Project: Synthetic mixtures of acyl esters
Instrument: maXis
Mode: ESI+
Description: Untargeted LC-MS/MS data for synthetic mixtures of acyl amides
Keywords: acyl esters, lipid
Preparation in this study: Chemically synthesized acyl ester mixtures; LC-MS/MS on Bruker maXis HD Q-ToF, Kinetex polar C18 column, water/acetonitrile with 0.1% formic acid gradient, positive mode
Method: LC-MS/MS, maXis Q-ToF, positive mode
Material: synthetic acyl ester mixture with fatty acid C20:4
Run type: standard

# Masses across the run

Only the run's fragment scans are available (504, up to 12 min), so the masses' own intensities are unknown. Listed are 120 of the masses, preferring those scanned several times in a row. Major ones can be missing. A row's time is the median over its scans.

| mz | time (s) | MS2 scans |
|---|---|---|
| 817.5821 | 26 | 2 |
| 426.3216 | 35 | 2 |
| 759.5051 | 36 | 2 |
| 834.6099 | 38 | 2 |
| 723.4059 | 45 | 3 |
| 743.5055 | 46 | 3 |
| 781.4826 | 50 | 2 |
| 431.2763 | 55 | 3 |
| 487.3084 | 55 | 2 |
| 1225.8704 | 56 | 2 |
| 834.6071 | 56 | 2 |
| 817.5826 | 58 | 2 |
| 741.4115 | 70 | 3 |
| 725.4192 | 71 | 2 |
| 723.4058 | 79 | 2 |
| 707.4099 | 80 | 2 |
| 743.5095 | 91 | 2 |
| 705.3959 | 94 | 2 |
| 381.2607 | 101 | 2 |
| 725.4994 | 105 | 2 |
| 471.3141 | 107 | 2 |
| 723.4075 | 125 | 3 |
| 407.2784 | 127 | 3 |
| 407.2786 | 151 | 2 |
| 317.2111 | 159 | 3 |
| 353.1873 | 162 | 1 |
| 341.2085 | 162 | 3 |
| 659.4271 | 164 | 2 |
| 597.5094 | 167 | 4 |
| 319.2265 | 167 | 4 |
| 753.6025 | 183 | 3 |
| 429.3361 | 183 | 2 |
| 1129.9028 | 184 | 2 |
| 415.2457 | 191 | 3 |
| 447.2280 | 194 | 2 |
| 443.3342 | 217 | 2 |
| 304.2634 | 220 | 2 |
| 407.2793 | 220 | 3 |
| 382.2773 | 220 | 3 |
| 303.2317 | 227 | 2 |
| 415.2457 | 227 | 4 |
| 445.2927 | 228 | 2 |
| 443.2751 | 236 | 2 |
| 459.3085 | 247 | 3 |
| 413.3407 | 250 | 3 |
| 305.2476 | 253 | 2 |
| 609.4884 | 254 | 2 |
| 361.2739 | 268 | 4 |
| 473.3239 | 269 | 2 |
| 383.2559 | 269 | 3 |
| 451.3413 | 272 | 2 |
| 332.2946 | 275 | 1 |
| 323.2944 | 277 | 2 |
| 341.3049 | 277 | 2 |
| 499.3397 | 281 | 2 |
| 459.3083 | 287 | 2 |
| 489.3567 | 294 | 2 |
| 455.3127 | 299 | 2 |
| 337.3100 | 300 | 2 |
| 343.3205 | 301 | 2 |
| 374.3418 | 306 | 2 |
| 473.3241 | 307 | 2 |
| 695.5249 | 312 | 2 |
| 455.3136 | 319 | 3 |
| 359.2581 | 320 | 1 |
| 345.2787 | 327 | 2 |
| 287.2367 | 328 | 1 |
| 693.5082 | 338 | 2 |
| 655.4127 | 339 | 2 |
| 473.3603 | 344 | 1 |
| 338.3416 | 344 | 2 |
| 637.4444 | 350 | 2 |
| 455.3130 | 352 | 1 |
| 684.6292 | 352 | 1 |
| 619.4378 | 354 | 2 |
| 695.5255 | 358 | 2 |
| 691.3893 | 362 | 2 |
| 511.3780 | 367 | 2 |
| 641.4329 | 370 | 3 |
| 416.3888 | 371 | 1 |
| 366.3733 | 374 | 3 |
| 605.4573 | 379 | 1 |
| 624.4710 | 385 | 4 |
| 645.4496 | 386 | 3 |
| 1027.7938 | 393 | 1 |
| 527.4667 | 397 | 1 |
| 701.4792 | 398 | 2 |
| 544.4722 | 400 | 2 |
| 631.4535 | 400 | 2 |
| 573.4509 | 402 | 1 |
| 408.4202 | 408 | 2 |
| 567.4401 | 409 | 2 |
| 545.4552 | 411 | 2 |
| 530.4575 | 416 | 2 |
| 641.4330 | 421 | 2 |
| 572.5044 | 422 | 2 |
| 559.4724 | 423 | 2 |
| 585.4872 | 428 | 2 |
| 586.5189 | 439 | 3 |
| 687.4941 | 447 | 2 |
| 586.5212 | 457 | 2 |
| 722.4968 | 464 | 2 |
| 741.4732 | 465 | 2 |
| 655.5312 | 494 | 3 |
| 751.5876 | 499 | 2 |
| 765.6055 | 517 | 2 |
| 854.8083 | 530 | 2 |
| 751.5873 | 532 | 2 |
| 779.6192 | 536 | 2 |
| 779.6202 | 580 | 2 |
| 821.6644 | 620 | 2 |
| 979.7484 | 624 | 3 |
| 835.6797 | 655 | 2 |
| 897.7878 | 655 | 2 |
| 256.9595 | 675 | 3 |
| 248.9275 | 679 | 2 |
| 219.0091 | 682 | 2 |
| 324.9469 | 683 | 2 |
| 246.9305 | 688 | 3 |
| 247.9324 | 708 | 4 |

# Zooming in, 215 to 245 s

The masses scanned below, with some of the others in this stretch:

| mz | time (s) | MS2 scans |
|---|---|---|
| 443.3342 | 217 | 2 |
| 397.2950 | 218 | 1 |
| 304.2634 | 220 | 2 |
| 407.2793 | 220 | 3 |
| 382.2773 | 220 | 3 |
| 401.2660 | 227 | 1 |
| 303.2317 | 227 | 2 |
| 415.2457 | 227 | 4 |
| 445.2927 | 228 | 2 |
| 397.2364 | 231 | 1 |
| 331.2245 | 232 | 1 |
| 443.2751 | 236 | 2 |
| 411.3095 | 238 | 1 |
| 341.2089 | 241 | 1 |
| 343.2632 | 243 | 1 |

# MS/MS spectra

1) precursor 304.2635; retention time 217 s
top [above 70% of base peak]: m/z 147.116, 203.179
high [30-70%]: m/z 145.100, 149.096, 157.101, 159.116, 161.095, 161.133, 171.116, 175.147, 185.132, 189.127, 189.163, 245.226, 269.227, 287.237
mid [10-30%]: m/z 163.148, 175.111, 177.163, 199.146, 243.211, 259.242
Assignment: C20H33NO, [M+H]+: FA 20:4 amide or an isomer (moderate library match). The chain is known only by its carbons and double bonds.
Assigned peaks:
m/z 147.116 C11H15+
m/z 149.096 C10H13O+
m/z 161.095 C11H13O+
m/z 163.148 C12H19+
m/z 175.111 C12H15O+
m/z 175.147 C13H19+
m/z 177.163 C13H21+
m/z 189.127 C13H17O+
m/z 189.163 C14H21+
m/z 203.179 C15H23+
m/z 243.211 C18H27+
m/z 245.226 C18H29+
m/z 259.242 C19H31+
m/z 287.237 C20H31O+

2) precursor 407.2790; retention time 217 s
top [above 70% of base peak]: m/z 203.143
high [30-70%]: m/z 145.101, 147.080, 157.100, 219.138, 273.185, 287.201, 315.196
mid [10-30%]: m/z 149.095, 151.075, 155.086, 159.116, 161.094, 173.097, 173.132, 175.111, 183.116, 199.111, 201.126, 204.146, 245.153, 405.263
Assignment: Tentative composition C24H39O5+.
Assigned peaks:
m/z 147.080 C10H11O+
m/z 149.095 C10H13O+
m/z 151.075 C9H11O2+
m/z 155.086 C12H11+
m/z 173.132 C13H17+
m/z 175.111 C12H15O+
m/z 183.116 C14H15+
m/z 199.111 C14H15O+
m/z 203.143 C14H19O+
m/z 245.153 C16H21O2+
m/z 273.185 C18H25O2+

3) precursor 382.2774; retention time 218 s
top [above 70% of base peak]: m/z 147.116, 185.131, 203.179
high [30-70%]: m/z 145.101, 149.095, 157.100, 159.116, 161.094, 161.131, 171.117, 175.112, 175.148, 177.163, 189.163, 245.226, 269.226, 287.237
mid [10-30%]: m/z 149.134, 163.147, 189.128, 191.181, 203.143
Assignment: Tentative composition C22H40NO2S+.
Assigned peaks:
m/z 147.116 C11H15+
m/z 149.095 C10H13O+
m/z 163.147 C12H19+
m/z 171.117 C13H15+
m/z 175.112 C12H15O+
m/z 175.148 C13H19+
m/z 177.163 C13H21+
m/z 185.131 C14H17+
m/z 189.163 C14H21+
m/z 203.143 C14H19O+
m/z 203.179 C15H23+
m/z 245.226 C18H29+
m/z 269.226 C20H29+
m/z 287.237 C20H31O+

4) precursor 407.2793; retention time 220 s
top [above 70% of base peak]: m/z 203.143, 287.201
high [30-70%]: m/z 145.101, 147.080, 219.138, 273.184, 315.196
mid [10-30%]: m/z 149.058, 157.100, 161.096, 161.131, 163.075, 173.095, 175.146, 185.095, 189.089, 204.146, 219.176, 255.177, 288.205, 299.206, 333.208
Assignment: No confident formula. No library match.

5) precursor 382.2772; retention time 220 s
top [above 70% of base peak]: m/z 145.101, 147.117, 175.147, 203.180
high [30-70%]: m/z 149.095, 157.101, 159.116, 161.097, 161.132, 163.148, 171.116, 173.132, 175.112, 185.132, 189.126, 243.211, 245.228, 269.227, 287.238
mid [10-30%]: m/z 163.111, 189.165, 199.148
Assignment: Tentative composition C22H40NO2S+.
Assigned peaks:
m/z 147.117 C11H15+
m/z 149.095 C10H13O+
m/z 163.111 C11H15O+
m/z 163.148 C12H19+
m/z 171.116 C13H15+
m/z 173.132 C13H17+
m/z 175.147 C13H19+
m/z 185.132 C14H17+
m/z 189.126 C13H17O+
m/z 199.148 C15H19+
m/z 203.180 C15H23+

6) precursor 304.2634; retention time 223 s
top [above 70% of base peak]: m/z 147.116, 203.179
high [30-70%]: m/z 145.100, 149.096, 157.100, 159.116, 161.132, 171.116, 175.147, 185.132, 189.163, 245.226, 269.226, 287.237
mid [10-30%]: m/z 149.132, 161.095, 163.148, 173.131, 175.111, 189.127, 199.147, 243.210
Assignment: Tentative: FA 20:4 amide (C20H33NO, [M+H]+). Double-bond position and branching are not determined.
Assigned peaks:
m/z 147.116 C11H15+
m/z 149.096 C10H13O+
m/z 163.148 C12H19+
m/z 175.111 C12H15O+
m/z 175.147 C13H19+
m/z 189.127 C13H17O+
m/z 189.163 C14H21+
m/z 203.179 C15H23+
m/z 243.210 C18H27+
m/z 245.226 C18H29+
m/z 269.226 C20H29+
m/z 287.237 C20H31O+

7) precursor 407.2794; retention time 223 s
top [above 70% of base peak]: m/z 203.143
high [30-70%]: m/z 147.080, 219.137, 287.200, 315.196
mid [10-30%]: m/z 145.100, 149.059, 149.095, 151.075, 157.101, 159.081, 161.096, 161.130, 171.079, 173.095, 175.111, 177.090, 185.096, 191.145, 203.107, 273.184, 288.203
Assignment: Tentative composition C24H39O5+.
Assigned peaks:
m/z 147.080 C10H11O+
m/z 149.059 C9H9O2+
m/z 149.095 C10H13O+
m/z 151.075 C9H11O2+
m/z 161.096 C11H13O+
m/z 171.079 C12H11O+
m/z 173.095 C12H13O+
m/z 175.111 C12H15O+
m/z 177.090 C11H13O2+
m/z 185.096 C13H13O+
m/z 203.143 C14H19O+
m/z 219.137 C14H19O2+
m/z 273.184 C18H25O2+
m/z 287.200 C19H27O2+

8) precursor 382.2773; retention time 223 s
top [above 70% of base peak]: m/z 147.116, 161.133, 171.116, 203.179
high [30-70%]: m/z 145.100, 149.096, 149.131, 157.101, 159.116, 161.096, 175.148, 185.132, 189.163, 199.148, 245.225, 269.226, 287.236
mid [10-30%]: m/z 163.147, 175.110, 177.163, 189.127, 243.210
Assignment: Tentative composition C22H40NO2S+.
Assigned peaks:
m/z 147.116 C11H15+
m/z 149.096 C10H13O+
m/z 161.096 C11H13O+
m/z 163.147 C12H19+
m/z 171.116 C13H15+
m/z 175.148 C13H19+
m/z 177.163 C13H21+
m/z 185.132 C14H17+
m/z 189.127 C13H17O+
m/z 189.163 C14H21+
m/z 199.148 C15H19+
m/z 203.179 C15H23+
m/z 243.210 C18H27+
m/z 245.225 C18H29+
m/z 269.226 C20H29+
m/z 287.236 C20H31O+

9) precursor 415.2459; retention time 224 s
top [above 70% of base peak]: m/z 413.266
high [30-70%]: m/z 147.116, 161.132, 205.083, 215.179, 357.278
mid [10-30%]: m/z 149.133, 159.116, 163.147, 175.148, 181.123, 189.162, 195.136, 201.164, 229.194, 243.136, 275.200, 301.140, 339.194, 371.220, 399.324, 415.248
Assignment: Fragments with one fitting formula: 147.116 C11H15+. No confident formula. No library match.

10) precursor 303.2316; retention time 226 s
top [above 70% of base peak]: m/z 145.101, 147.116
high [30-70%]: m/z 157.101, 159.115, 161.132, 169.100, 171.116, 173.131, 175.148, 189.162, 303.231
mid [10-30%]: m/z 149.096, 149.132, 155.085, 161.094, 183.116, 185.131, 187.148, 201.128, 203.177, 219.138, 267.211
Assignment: The ion is C20H31O2+.
Assigned peaks:
m/z 147.116 C11H15+
m/z 149.096 C10H13O+
m/z 155.085 C12H11+
m/z 171.116 C13H15+
m/z 175.148 C13H19+
m/z 187.148 C14H19+
m/z 201.128 C14H17O+
m/z 219.138 C14H19O2+
m/z 303.231 precursor

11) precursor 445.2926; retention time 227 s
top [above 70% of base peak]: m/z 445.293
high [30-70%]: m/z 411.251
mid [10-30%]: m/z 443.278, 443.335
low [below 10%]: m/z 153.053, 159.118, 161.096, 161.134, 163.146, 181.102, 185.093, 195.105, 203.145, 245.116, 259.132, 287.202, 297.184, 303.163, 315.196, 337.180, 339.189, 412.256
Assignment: Tentative composition C25H42NaO5+.

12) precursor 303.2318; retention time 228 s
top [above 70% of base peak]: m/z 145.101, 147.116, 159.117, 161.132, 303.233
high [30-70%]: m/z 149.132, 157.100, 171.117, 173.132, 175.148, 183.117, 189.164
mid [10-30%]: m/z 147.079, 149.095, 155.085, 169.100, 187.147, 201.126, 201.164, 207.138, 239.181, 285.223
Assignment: The ion is C20H31O2+.
Assigned peaks:
m/z 147.079 C10H11O+
m/z 147.116 C11H15+
m/z 149.095 C10H13O+
m/z 155.085 C12H11+
m/z 173.132 C13H17+
m/z 175.148 C13H19+
m/z 187.147 C14H19+
m/z 189.164 C14H21+
m/z 201.126 C14H17O+
m/z 201.164 C15H21+
m/z 207.138 C13H19O2+
m/z 303.233 precursor

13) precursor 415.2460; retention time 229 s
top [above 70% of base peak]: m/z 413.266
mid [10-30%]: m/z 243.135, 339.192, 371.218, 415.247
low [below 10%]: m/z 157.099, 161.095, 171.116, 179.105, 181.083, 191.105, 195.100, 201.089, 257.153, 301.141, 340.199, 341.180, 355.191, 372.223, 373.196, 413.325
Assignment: Tentative composition C23H36NaO5+.

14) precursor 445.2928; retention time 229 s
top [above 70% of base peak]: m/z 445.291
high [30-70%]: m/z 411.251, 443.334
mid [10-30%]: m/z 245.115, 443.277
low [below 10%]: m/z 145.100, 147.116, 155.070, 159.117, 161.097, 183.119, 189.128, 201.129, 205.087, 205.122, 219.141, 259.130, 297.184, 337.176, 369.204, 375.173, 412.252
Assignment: Fragments with one fitting formula: 155.070 C8H11O3+, 147.116 C11H15+. No confident formula. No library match.

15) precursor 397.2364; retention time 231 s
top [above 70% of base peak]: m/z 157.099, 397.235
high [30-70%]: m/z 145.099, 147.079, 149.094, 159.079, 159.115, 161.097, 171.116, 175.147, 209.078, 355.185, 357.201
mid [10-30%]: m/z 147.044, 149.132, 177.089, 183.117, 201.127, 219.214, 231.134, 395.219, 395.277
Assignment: Tentative composition C25H33O4+.

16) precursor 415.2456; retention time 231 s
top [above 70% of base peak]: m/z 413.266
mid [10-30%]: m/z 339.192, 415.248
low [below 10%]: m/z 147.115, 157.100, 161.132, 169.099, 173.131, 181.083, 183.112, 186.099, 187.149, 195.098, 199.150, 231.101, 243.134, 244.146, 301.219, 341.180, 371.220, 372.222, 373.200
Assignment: Tentative composition C23H36NaO5+. Much of the strong signal is not assigned to this ion.

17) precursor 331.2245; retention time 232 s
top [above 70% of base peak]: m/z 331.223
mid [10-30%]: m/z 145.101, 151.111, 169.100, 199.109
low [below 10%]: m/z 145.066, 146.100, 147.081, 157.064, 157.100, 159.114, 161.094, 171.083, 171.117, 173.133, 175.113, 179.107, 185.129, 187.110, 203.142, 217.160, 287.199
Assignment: Tentative composition C19H32NaO3+.
Assigned peaks:
m/z 151.111 C10H15O+
m/z 161.094 C9H14NaO+
m/z 169.100 C13H13+
m/z 171.117 C13H15+
m/z 179.107 C11H15O2+
m/z 199.109 C12H16NaO+
m/z 203.142 C14H19O+
m/z 331.223 precursor

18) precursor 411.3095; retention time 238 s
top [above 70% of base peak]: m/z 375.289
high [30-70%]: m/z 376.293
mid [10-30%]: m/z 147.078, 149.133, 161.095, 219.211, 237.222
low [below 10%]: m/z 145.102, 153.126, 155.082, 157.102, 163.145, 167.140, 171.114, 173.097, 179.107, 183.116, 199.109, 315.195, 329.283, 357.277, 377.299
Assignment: C24H43O5+; most likely C24H42O5 as [M+H]+. No structure assigned.
Assigned peaks:
m/z 153.126 C10H17O+
m/z 161.095 C11H13O+
m/z 179.107 C11H15O2+
m/z 183.116 C14H15+
m/z 219.211 C16H27+
m/z 329.283 C23H37O+
m/z 357.277 C24H37O2+
m/z 375.289 C24H39O3+

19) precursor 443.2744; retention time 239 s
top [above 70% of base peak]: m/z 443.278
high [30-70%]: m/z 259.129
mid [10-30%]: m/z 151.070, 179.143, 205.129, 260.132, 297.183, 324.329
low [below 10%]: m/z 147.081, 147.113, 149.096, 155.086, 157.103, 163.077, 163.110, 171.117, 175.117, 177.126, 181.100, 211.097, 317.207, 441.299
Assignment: Fragments with one fitting formula: 171.117 C13H15+, 155.086 C12H11+, 149.096 C10H13O+. No confident formula. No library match.

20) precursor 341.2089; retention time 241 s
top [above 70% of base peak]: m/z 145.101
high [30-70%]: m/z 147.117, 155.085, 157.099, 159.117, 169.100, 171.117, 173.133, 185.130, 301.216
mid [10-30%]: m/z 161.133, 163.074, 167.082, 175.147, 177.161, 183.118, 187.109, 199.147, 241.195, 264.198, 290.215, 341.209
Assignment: C20H30NaO3+; most likely C20H30O3 as [M+Na]+. No structure assigned.
Assigned peaks:
m/z 147.117 C11H15+
m/z 155.085 C12H11+
m/z 163.074 C10H11O2+
m/z 169.100 C13H13+
m/z 175.147 C13H19+
m/z 187.109 C11H16NaO+
m/z 199.147 C15H19+
m/z 241.195 C18H25+
m/z 301.216 C20H29O2+
m/z 341.209 precursor

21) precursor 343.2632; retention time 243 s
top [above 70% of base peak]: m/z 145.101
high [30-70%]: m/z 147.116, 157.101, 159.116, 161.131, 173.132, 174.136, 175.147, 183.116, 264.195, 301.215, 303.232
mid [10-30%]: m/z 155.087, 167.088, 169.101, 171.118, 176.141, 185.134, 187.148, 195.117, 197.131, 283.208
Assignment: The ion is C23H35O2+.
Assigned peaks:
m/z 147.116 C11H15+
m/z 169.101 C13H13+
m/z 173.132 C13H17+
m/z 175.147 C13H19+
m/z 183.116 C14H15+
m/z 187.148 C14H19+
m/z 197.131 C15H17+
m/z 301.215 C20H29O2+
m/z 303.232 C20H31O2+

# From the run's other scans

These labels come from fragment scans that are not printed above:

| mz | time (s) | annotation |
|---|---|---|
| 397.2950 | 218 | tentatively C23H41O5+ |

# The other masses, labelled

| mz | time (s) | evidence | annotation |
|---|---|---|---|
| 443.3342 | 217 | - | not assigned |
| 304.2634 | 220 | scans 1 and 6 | tentatively FA 20:4 amide or an isomer, C20H33NO [M+H]+ |
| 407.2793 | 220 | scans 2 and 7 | tentatively C24H39O5+ |
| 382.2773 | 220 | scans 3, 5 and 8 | tentatively C22H40NO2S+ |
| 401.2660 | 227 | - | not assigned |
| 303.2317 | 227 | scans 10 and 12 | C20H31O2+ |
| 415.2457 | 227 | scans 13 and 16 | tentatively C23H36NaO5+ |
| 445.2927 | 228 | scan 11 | tentatively C25H42NaO5+ |
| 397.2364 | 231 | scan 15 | tentatively C25H33O4+ |
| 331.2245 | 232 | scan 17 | tentatively C19H32NaO3+ |
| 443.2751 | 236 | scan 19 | not assigned |
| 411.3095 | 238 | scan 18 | probably C24H42O5 [M+H]+ |
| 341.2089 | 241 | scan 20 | probably C20H30O3 [M+Na]+ |
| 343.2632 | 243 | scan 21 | C23H35O2+ |